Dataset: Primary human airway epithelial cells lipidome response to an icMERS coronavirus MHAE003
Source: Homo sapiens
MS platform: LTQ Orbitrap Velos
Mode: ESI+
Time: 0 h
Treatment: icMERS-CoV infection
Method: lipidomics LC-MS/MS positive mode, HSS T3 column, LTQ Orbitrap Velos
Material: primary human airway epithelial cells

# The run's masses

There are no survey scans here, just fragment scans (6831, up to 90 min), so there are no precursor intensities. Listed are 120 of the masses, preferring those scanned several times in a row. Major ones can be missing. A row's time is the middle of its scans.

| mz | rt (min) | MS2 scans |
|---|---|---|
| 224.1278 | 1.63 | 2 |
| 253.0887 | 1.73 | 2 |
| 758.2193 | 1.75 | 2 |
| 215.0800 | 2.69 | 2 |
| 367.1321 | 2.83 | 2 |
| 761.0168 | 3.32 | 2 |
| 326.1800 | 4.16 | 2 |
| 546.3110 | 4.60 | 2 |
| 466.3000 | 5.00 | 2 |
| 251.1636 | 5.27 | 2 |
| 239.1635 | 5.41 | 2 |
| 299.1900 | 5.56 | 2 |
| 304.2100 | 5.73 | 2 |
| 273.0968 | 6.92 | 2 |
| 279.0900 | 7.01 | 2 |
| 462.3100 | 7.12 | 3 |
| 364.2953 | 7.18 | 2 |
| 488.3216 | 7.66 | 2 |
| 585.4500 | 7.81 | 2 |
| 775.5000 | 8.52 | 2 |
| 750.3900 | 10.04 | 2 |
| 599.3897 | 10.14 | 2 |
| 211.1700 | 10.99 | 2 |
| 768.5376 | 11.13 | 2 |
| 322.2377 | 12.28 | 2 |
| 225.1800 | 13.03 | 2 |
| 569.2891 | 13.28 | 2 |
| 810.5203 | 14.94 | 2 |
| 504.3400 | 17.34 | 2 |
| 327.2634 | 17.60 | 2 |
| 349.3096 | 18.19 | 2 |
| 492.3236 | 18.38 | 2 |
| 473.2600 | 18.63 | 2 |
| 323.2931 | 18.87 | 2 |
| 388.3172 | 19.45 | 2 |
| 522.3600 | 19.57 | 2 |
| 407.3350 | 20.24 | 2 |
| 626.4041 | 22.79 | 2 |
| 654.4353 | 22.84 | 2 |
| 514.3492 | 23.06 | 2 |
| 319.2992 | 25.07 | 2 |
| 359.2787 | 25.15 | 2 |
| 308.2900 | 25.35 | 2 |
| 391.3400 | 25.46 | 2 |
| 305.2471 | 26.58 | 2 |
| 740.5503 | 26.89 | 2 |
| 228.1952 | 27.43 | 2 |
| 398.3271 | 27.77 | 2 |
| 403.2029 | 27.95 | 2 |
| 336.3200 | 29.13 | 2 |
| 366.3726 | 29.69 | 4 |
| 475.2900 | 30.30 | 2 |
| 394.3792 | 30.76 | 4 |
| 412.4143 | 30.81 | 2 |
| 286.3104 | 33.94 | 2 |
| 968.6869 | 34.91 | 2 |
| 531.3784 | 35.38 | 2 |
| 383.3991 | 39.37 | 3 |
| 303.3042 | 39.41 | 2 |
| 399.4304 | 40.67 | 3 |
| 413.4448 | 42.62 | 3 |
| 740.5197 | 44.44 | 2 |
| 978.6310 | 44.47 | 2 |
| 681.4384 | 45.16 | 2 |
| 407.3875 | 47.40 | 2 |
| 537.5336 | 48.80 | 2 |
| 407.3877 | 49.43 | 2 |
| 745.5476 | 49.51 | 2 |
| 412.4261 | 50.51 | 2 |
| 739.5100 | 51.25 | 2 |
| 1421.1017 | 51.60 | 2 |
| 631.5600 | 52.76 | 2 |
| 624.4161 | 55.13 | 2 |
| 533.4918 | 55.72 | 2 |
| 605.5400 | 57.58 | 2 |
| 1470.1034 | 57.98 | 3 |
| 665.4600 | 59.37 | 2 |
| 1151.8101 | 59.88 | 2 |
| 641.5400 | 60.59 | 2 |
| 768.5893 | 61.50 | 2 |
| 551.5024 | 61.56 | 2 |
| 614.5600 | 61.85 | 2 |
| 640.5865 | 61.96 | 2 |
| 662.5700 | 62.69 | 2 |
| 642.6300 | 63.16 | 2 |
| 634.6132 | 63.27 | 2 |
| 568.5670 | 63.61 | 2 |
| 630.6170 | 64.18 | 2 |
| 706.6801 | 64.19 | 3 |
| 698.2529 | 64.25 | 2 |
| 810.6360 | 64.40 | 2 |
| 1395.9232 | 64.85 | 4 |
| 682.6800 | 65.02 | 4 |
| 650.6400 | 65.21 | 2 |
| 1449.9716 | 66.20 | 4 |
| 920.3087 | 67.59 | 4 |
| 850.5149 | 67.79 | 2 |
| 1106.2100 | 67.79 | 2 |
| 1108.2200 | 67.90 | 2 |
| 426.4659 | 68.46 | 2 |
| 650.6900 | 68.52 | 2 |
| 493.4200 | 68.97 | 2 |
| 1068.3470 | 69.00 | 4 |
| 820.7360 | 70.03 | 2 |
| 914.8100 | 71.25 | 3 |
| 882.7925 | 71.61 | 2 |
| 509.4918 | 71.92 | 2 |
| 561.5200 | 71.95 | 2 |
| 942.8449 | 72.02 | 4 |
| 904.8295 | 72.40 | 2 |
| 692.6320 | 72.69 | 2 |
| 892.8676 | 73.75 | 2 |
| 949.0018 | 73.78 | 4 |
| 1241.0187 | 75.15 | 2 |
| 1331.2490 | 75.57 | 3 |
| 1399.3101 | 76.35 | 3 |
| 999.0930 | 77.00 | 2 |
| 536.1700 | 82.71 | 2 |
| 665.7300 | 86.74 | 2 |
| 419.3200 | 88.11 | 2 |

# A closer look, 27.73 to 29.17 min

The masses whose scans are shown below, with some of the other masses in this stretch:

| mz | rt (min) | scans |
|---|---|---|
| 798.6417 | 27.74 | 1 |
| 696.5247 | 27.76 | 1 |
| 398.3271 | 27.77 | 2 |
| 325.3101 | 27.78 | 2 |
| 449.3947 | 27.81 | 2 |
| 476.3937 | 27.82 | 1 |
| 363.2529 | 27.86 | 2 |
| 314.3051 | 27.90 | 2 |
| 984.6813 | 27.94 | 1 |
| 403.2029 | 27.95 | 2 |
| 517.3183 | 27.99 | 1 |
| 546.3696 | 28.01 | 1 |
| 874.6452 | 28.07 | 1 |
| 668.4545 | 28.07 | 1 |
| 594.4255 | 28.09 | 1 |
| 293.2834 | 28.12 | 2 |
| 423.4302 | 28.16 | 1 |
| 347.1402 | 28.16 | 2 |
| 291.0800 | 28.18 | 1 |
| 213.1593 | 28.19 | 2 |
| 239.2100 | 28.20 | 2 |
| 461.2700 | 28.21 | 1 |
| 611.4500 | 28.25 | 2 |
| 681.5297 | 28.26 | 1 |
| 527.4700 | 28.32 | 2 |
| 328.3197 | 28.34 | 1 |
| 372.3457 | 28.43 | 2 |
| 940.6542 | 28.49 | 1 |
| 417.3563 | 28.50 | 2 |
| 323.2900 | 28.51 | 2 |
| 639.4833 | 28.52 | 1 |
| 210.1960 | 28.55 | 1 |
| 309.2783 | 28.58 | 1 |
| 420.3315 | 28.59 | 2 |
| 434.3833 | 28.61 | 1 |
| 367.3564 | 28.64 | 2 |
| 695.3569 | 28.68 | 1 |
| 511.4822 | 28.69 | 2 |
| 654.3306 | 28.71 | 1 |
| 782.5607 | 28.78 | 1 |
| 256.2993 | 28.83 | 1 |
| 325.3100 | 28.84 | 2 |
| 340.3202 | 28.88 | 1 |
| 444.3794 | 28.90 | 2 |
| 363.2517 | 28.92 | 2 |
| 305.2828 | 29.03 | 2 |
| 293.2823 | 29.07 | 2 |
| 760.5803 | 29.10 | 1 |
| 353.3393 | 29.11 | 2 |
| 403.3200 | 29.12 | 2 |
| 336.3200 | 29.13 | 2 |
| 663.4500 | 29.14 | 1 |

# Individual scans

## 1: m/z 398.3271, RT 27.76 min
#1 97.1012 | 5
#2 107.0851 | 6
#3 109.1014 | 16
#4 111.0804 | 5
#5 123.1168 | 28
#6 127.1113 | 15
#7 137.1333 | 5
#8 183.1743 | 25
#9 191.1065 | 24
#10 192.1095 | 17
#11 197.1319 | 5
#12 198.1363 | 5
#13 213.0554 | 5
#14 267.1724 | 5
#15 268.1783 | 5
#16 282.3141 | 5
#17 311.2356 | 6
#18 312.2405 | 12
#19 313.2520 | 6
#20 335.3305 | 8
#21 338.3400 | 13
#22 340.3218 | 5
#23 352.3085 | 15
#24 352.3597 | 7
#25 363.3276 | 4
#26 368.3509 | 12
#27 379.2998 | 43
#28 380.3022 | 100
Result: Small ions: 123.1168 C9H15+, 111.0804 C7H11O+, 109.1014 C8H13+, 107.0851 C8H11+, 97.1012 C7H13+.

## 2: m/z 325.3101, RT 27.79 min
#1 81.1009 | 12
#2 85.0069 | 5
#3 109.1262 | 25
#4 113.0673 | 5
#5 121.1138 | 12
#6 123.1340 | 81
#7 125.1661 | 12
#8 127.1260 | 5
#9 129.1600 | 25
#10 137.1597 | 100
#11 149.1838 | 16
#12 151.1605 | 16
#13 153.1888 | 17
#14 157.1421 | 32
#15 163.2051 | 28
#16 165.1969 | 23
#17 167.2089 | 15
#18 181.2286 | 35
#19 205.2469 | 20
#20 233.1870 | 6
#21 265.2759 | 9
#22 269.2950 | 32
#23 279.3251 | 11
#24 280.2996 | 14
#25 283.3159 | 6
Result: The ion is C21H41O2+. This scan alone may not settle the call. Some main peaks are unassigned, so the spectrum may be mixed.

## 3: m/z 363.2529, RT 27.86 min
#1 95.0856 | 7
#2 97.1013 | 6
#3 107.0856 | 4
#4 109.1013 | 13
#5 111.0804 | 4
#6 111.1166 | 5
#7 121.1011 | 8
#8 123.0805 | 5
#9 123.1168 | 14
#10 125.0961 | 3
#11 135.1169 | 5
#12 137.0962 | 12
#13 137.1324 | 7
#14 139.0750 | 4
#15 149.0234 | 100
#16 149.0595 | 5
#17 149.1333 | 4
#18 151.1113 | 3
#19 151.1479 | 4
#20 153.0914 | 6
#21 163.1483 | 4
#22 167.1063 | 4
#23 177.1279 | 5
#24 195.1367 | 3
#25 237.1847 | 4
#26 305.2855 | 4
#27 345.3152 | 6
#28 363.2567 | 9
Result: C22H35O4+; most likely C22H34O4 as [M+H]+. No structure assigned. Class: Benzene and substituted derivatives.
Assigned peaks: 363.2567: precursor; 177.1279: C12H17O+ loss of C10H18O3; 153.0914: C9H13O2+; 151.1479: C11H19+; 149.1333: C11H17+; 149.0595: C9H9O2+; 149.0234: C8H5O3+; 137.1324: C10H17+; 137.0962: C9H13O+; 135.1169: C10H15+; 123.1168: C9H15+; 123.0805: C8H11O+; 121.1011: C9H13+; 111.1166: C8H15+; 111.0804: C7H11O+; 109.1013: C8H13+; 97.1013: C7H13+; 95.0856: C7H11+

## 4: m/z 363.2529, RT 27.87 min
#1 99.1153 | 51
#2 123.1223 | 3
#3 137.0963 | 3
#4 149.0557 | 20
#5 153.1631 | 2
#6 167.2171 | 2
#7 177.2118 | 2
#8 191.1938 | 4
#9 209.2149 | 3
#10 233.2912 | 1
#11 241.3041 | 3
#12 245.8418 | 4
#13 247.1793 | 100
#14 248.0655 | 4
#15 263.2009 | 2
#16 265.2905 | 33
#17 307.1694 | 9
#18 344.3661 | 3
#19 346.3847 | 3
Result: The ion is C22H35O4+. This scan alone may not settle the call. Some main peaks are unassigned, so the spectrum may be mixed.

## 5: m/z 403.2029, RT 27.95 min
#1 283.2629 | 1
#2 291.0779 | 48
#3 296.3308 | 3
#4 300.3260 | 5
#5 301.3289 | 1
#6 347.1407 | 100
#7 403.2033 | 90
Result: Ion formula probably C23H32O4P+.
Structure candidates for C23H31O4P [M+H]+, most likely first: Cc1cc2c(c(C(C)(C)C)c1)OP(=O)(O)Oc1c(cc(C)cc1C(C)(C)C)C2 46%; something else 54%
Assigned peaks: 403.2033: precursor; 347.1407: C19H24O4P+ loss of C4H8; 291.0779: C15H16O4P+ loss of C8H16

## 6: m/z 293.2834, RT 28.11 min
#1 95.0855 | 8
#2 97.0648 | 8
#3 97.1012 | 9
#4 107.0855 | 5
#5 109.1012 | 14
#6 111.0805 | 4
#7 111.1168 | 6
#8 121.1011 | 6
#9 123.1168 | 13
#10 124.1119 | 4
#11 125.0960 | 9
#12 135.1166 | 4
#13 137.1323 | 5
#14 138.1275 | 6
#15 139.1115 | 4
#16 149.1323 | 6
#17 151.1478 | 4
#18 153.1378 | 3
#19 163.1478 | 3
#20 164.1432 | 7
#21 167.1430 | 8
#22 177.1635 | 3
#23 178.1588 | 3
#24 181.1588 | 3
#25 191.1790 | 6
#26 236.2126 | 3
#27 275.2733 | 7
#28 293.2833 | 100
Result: The ion is C20H37O+.
Assigned peaks: 293.2833: precursor; 275.2733: C20H35+ loss of H2O; 191.1790: C14H23+ loss of C6H14O; 181.1588: C12H21O+ loss of C8H16; 177.1635: C13H21+ loss of C7H16O; 167.1430: C11H19O+ loss of C9H18; 163.1478: C12H19+ loss of C8H18O; 151.1478: C11H19+ loss of C9H18O; 149.1323: C11H17+ loss of C9H20O; 139.1115: C9H15O+ loss of C11H22; 137.1323: C10H17+ loss of C10H20O; 135.1166: C10H15+ loss of C10H22O; 125.0960: C8H13O+ loss of C12H24; 123.1168: C9H15+ loss of C11H22O; 121.1011: C9H13+ loss of C11H24O; 111.1168: C8H15+ loss of C12H22O; 111.0805: C7H11O+ loss of C13H26; 109.1012: C8H13+ loss of C12H24O; 107.0855: C8H11+ loss of C12H26O; 97.1012: C7H13+ loss of C13H24O; 97.0648: C6H9O+ loss of C14H28; 95.0855: C7H11+ loss of C13H26O

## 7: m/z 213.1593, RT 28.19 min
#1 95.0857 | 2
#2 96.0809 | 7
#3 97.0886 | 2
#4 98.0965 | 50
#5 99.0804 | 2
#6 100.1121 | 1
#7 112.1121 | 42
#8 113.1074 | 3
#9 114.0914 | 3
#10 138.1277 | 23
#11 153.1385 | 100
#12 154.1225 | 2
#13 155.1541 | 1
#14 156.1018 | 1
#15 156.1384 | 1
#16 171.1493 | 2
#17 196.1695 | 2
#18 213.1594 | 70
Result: The ion is C11H21N2O2+.
Assigned peaks: 213.1594: precursor; 153.1385: C9H17N2+ loss of C2H4O2; 138.1277: C9H16N+ loss of C2H5NO2; 112.1121: C7H14N+ loss of C4H7NO2; 98.0965: C6H12N+ loss of C5H9NO2; 96.0809: C6H10N+ loss of C5H11NO2

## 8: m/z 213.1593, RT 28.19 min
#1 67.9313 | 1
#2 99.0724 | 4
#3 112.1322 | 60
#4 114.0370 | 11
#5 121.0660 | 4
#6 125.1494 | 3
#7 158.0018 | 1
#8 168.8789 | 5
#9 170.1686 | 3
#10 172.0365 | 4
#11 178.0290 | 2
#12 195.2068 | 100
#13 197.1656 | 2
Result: Ion formula probably C11H21N2O2+. Some main peaks are unassigned, so the spectrum may be mixed.

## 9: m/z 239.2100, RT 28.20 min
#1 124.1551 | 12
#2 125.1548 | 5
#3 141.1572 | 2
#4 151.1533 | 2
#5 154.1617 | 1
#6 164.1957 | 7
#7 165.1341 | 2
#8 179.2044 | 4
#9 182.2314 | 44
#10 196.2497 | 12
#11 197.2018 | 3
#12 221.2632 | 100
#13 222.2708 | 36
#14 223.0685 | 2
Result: The ion is C14H27N2O+. This scan alone may not settle the call. Some main peaks are unassigned, so the spectrum may be mixed.

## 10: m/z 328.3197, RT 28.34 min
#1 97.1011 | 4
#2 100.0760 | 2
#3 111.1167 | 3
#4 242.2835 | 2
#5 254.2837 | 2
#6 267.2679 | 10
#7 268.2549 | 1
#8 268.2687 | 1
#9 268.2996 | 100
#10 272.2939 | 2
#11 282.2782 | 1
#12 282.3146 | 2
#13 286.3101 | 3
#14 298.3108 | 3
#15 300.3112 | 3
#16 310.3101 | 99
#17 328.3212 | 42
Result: C20H42NO2+; most likely C20H41NO2 as [M+H]+. No structure assigned.
Structure candidates for C20H41NO2 [M+H]+, most likely first: N-[(2S,3R)-3-hydroxyoctadecan-2-yl]acetamide, CCCCCCCCCCCCCCCC(O)C(C)NC(C)=O 10%; N-(18-hydroxyoctadecyl)acetamide, CC(=O)NCCCCCCCCCCCCCCCCCCO 7%; NAE 18:0, CCCCCCCCCCCCCCCCCC(=O)NCCO 4%; something else 79%
Assigned peaks: 328.3212: precursor; 310.3101: C20H40NO+ loss of H2O; 268.2996: C18H38N+ loss of C2H4O2; 267.2679: C18H35O+ loss of C2H7NO

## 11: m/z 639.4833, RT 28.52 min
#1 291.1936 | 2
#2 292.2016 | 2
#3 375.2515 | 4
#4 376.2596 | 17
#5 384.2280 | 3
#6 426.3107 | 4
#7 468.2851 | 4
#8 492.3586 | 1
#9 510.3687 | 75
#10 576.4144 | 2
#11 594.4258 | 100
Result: Losses from the precursor: C2H7N to 594.4258. Candidate ion formulas, none certain: C38H63N4O4+ 0.17.

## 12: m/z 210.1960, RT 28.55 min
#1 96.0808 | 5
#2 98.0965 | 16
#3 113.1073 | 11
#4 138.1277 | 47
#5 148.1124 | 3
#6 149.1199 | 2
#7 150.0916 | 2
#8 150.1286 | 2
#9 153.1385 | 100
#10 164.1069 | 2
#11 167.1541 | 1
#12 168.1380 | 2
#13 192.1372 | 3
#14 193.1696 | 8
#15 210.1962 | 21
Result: C12H24N3+; most likely C12H23N3 as [M+H]+. No structure assigned.
Assigned peaks: 210.1962: precursor; 193.1696: C12H21N2+ loss of NH3; 153.1385: C9H17N2+ loss of C3H7N; 138.1277: C9H16N+ loss of C3H8N2; 113.1073: C6H13N2+ loss of C6H11N; 98.0965: C6H12N+ loss of C6H12N2; 96.0808: C6H10N+ loss of C6H14N2

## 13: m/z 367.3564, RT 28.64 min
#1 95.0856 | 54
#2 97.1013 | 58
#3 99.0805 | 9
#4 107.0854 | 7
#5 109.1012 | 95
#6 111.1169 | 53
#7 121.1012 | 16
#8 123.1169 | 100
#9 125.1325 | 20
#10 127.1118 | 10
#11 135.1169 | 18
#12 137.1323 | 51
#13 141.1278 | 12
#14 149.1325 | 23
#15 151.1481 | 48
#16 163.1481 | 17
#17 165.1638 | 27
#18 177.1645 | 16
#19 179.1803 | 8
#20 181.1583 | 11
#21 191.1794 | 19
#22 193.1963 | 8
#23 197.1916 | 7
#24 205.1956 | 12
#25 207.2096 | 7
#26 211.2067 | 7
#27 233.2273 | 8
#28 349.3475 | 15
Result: C24H47O2+; most likely C24H46O2 as [M+H]+. No structure assigned.
Assigned peaks: 349.3475: C24H45O+ loss of H2O; 191.1794: C14H23+; 181.1583: C12H21O+ loss of C12H26O; 179.1803: C13H23+ loss of C11H24O2; 177.1645: C13H21+; 165.1638: C12H21+; 163.1481: C12H19+; 151.1481: C11H19+; 149.1325: C11H17+; 141.1278: C9H17O+; 137.1323: C10H17+; 135.1169: C10H15+; 127.1118: C8H15O+; 125.1325: C9H17+; 123.1169: C9H15+; 121.1012: C9H13+; 111.1169: C8H15+; 109.1012: C8H13+; 107.0854: C8H11+; 99.0805: C6H11O+; 97.1013: C7H13+; 95.0856: C7H11+

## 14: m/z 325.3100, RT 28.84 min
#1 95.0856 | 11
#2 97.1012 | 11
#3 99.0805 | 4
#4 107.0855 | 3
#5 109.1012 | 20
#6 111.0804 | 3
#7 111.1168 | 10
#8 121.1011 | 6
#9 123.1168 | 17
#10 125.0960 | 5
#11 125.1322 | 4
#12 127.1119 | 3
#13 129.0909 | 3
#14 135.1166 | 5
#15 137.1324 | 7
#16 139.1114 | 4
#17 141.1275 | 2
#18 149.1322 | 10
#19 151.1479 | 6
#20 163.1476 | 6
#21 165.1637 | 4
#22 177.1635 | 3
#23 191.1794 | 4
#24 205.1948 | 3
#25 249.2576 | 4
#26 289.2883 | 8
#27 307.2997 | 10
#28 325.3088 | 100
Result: C21H41O2+; most likely C21H40O2 as [M+H]+. No structure assigned.
Assigned peaks: 325.3088: precursor; 307.2997: C21H39O+ loss of H2O; 289.2883: C21H37+ loss of 2 H2O; 249.2576: C18H33+ loss of C3H8O2; 177.1635: C13H21+; 165.1637: C12H21+ loss of C9H20O2; 163.1476: C12H19+; 151.1479: C11H19+ loss of C10H22O2; 149.1322: C11H17+; 141.1275: C9H17O+ loss of C12H24O; 139.1114: C9H15O+ loss of C12H26O; 137.1324: C10H17+ loss of C11H24O2; 135.1166: C10H15+; 129.0909: C7H13O2+ loss of C14H28; 127.1119: C8H15O+ loss of C13H26O; 125.1322: C9H17+; 125.0960: C8H13O+; 123.1168: C9H15+; 121.1011: C9H13+; 111.1168: C8H15+; 111.0804: C7H11O+; 109.1012: C8H13+; 107.0855: C8H11+; 99.0805: C6H11O+; 97.1012: C7H13+; 95.0856: C7H11+

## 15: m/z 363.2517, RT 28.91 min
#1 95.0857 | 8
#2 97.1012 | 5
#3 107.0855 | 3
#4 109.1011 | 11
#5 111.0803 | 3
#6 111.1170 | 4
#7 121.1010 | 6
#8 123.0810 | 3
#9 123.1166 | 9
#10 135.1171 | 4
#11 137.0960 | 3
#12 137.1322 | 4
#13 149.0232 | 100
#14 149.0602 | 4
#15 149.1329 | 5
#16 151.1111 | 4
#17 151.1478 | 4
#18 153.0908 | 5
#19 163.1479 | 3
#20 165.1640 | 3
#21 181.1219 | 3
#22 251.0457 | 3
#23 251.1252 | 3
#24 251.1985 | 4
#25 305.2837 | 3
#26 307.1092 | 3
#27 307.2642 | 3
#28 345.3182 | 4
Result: C22H35O4+; most likely C22H34O4 as [M+H]+. No structure assigned. Class: Benzene and substituted derivatives.
Assigned peaks: 153.0908: C9H13O2+; 151.1478: C11H19+; 149.1329: C11H17+; 149.0602: C9H9O2+; 149.0232: C8H5O3+; 123.1166: C9H15+; 121.1010: C9H13+; 109.1011: C8H13+; 97.1012: C7H13+; 95.0857: C7H11+

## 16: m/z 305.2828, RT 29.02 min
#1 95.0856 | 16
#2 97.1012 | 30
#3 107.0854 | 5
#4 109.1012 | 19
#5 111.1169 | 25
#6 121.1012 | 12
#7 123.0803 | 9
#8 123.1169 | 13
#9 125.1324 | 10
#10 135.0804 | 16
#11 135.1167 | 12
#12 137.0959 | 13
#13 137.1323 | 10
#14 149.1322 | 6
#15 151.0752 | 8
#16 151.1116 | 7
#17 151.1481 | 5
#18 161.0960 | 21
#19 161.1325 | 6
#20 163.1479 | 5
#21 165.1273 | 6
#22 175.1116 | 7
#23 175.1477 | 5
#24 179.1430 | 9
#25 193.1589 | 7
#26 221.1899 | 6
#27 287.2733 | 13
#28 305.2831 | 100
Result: The ion is C21H37O+.
Assigned peaks: 305.2831: precursor; 287.2733: C21H35+ loss of H2O; 221.1899: C15H25O+ loss of C6H12; 193.1589: C13H21O+ loss of C8H16; 179.1430: C12H19O+ loss of C9H18; 175.1477: C13H19+ loss of C8H18O; 165.1273: C11H17O+ loss of C10H20; 163.1479: C12H19+ loss of C9H18O; 161.1325: C12H17+ loss of C9H20O; 151.1481: C11H19+ loss of C10H18O; 151.1116: C10H15O+ loss of C11H22; 149.1322: C11H17+ loss of C10H20O; 137.1323: C10H17+ loss of C11H20O; 137.0959: C9H13O+ loss of C12H24; 135.1167: C10H15+ loss of C11H22O; 135.0804: C9H11O+ loss of C12H26; 125.1324: C9H17+ loss of C12H20O; 123.1169: C9H15+ loss of C12H22O; 123.0803: C8H11O+ loss of C13H26; 121.1012: C9H13+ loss of C12H24O; 111.1169: C8H15+ loss of C13H22O; 109.1012: C8H13+ loss of C13H24O; 107.0854: C8H11+ loss of C13H26O; 97.1012: C7H13+; 95.0856: C7H11+

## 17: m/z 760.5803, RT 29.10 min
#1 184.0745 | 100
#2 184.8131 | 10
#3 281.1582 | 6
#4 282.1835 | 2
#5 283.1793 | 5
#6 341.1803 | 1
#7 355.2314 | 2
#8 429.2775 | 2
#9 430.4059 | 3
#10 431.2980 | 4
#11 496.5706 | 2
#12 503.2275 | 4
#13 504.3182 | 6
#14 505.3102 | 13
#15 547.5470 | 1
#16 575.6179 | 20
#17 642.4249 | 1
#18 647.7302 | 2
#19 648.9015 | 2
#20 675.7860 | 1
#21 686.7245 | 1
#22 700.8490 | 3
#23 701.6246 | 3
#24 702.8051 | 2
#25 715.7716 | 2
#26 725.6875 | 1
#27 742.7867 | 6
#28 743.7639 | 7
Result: [M+H]+ of PC 34:1, C42H82NO8P (rule-based lipid annotation).

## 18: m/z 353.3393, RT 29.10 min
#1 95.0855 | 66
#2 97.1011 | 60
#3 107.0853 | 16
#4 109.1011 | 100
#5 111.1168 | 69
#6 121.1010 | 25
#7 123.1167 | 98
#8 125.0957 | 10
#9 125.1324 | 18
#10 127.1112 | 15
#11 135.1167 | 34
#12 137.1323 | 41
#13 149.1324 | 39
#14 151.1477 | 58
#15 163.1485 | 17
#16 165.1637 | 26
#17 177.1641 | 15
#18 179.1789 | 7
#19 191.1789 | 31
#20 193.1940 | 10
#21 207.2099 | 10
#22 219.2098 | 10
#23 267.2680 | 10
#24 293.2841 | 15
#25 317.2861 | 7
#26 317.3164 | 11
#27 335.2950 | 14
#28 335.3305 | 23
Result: C23H45O2+; most likely C23H44O2 as [M+H]+. No structure assigned.
Assigned peaks: 335.3305: C23H43O+ loss of H2O; 293.2841: C20H37O+ loss of C3H8O; 267.2680: C18H35O+ loss of C5H10O; 207.2099: C15H27+ loss of C8H18O2; 191.1789: C14H23+; 179.1789: C13H23+ loss of C10H22O2; 177.1641: C13H21+; 165.1637: C12H21+ loss of C11H24O2; 163.1485: C12H19+; 151.1477: C11H19+; 149.1324: C11H17+; 137.1323: C10H17+; 135.1167: C10H15+; 127.1112: C8H15O+; 125.1324: C9H17+; 125.0957: C8H13O+; 123.1167: C9H15+; 121.1010: C9H13+; 111.1168: C8H15+; 109.1011: C8H13+; 107.0853: C8H11+; 97.1011: C7H13+; 95.0855: C7H11+

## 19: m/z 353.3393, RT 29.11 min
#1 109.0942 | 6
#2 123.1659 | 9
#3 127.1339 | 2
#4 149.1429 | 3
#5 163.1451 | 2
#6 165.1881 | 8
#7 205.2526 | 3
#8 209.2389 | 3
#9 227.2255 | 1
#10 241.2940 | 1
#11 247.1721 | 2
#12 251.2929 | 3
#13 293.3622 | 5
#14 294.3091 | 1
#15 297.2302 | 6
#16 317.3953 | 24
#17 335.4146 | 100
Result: The ion is C23H45O2+. This scan alone may not settle the call. Some main peaks are unassigned, so the spectrum may be mixed.

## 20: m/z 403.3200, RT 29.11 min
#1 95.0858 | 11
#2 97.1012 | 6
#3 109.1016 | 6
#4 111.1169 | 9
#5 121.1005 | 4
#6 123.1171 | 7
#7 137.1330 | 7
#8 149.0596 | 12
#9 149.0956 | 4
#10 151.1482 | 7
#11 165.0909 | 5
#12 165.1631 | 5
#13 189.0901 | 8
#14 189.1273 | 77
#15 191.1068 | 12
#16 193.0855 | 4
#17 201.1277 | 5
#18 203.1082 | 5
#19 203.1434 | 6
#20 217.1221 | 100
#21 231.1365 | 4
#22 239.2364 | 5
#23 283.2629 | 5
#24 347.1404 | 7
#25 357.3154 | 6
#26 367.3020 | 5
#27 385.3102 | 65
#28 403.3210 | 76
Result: Ion formula probably C26H43O3+.
Assigned peaks: 403.3210: precursor; 385.3102: C26H41O2+ loss of H2O; 357.3154: C25H41O+ loss of CH2O2; 283.2629: C18H35O2+ loss of C8H8O; 239.2364: C16H31O+ loss of C10H12O2; 217.1221: C14H17O2+ loss of C12H26O; 203.1434: C14H19O+; 201.1277: C14H17O+; 193.0855: C11H13O3+; 191.1068: C12H15O2+; 189.1273: C13H17O+; 189.0901: C12H13O2+; 165.1631: C12H21+; 165.0909: C10H13O2+; 151.1482: C11H19+; 149.0956: C10H13O+; 149.0596: C9H9O2+; 137.1330: C10H17+; 123.1171: C9H15+; 111.1169: C8H15+; 109.1016: C8H13+; 97.1012: C7H13+; 95.0858: C7H11+

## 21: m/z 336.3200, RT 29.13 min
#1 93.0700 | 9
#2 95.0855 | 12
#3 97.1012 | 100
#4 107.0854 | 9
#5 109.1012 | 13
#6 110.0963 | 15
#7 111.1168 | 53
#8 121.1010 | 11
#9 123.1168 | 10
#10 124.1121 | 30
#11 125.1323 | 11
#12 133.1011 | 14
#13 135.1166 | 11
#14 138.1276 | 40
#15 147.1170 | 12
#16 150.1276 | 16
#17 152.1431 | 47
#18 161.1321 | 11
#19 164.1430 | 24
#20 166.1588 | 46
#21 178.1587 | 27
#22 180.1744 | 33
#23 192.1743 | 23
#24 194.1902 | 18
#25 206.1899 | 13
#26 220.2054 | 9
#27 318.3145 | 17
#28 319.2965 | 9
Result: Small ions: 135.1166 C10H15+, 133.1011 C10H13+, 125.1323 C9H17+, 124.1121 C8H14N+, 123.1168 C9H15+, 121.1010 C9H13+, 111.1168 C8H15+, 110.0963 C7H12N+, 109.1012 C8H13+, 107.0854 C8H11+, 97.1012 C7H13+, 95.0855 C7H11+, 93.0700 C7H9+.

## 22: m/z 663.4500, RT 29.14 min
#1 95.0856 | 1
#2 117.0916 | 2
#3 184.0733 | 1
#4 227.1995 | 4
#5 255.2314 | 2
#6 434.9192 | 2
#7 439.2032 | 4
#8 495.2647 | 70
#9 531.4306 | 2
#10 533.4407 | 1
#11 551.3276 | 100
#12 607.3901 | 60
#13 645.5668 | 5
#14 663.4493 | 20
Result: [M+H]+ of C42H63O4P, probably Tris(2,4-di-tert-butylphenyl)phosphate, CC(C)(C)c1ccc(OP(=O)(Oc2ccc(C(C)(C)C)cc2C(C)(C)C)Oc2ccc(C(C)(C)C)cc2C(C)(C)C)c(C(C)(C)C)c1.
Structure candidates for C42H63O4P [M+H]+, most likely first: Tris(2,4-di-tert-butylphenyl)phosphate, CC(C)(C)c1ccc(OP(=O)(Oc2ccc(C(C)(C)C)cc2C(C)(C)C)Oc2ccc(C(C)(C)C)cc2C(C)(C)C)c(C(C)(C)C)c1 79%; tris(3,5-ditert-butylphenyl) phosphate, CC(C)(C)c1cc(OP(=O)(Oc2cc(C(C)(C)C)cc(C(C)(C)C)c2)Oc2cc(C(C)(C)C)cc(C(C)(C)C)c2)cc(C(C)(C)C)c1 4%; something else 17%
Assigned peaks: 663.4493: precursor; 607.3901: C38H56O4P+ loss of C4H8; 551.3276: C34H48O4P+ loss of C8H16; 495.2647: C30H40O4P+ loss of C12H24; 439.2032: C26H32O4P+

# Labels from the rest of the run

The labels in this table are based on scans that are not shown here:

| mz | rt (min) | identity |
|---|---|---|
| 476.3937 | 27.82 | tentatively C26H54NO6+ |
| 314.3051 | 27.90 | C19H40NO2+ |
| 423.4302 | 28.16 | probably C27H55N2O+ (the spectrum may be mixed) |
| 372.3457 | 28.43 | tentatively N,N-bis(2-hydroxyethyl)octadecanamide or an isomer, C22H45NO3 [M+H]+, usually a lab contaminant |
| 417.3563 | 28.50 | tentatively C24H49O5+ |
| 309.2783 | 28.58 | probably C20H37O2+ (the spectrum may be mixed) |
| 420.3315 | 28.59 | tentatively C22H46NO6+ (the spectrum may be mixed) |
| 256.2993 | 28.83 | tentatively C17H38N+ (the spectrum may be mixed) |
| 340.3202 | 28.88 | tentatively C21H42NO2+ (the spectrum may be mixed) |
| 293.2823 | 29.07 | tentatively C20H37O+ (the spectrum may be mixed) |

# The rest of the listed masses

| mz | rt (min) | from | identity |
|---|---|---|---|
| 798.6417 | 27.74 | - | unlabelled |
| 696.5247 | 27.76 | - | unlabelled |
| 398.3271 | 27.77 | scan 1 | unlabelled |
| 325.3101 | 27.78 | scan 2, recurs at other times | probably C21H41O2+ (the spectrum may be mixed) (perhaps background, or a peak's tail) |
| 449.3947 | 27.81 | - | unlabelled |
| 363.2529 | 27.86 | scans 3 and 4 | probably C22H34O4 [M+H]+ |
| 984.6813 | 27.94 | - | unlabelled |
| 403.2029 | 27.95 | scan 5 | tentatively C23H32O4P+ |
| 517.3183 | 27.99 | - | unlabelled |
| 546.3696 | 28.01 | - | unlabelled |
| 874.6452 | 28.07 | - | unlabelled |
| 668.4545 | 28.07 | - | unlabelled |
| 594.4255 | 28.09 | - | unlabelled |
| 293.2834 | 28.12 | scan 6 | C20H37O+ |
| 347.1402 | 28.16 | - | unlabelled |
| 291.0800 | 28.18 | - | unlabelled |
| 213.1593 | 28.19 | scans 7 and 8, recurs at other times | C11H21N2O2+ (perhaps background, or a peak's tail) |
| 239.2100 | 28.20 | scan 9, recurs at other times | probably C14H27N2O+ (the spectrum may be mixed) (perhaps background, or a peak's tail) |
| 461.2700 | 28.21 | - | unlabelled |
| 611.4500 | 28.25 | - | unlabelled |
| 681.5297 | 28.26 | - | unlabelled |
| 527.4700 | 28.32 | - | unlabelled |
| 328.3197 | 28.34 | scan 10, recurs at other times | probably C20H41NO2 [M+H]+ (perhaps background, or a peak's tail) |
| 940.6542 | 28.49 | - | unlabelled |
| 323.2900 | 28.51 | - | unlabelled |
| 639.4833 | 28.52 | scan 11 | unlabelled |
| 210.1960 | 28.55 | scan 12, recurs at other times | probably C12H23N3 [M+H]+ (perhaps background, or a peak's tail) |
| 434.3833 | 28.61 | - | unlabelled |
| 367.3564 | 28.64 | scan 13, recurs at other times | probably C24H46O2 [M+H]+ (perhaps background, or a peak's tail) |
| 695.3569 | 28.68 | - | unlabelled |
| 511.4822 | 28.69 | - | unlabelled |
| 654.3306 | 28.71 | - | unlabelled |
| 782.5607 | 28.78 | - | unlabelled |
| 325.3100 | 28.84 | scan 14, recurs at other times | probably C21H40O2 [M+H]+ (perhaps background, or a peak's tail) |
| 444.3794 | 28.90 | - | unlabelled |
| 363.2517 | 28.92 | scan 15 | probably C22H34O4 [M+H]+ |
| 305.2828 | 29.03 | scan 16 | C21H37O+ |
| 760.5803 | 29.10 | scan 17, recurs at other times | PC 34:1, C42H82NO8P [M+H]+ (perhaps background, or a peak's tail) |
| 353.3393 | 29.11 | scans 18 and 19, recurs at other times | probably C23H44O2 [M+H]+ (perhaps background, or a peak's tail) |
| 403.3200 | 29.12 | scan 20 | tentatively C26H43O3+ |
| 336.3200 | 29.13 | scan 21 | unlabelled |
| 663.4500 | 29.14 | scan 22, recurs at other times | likely Tris(2,4-di-tert-butylphenyl)phosphate, C42H63O4P [M+H]+, usually a lab contaminant (perhaps background, or a peak's tail) |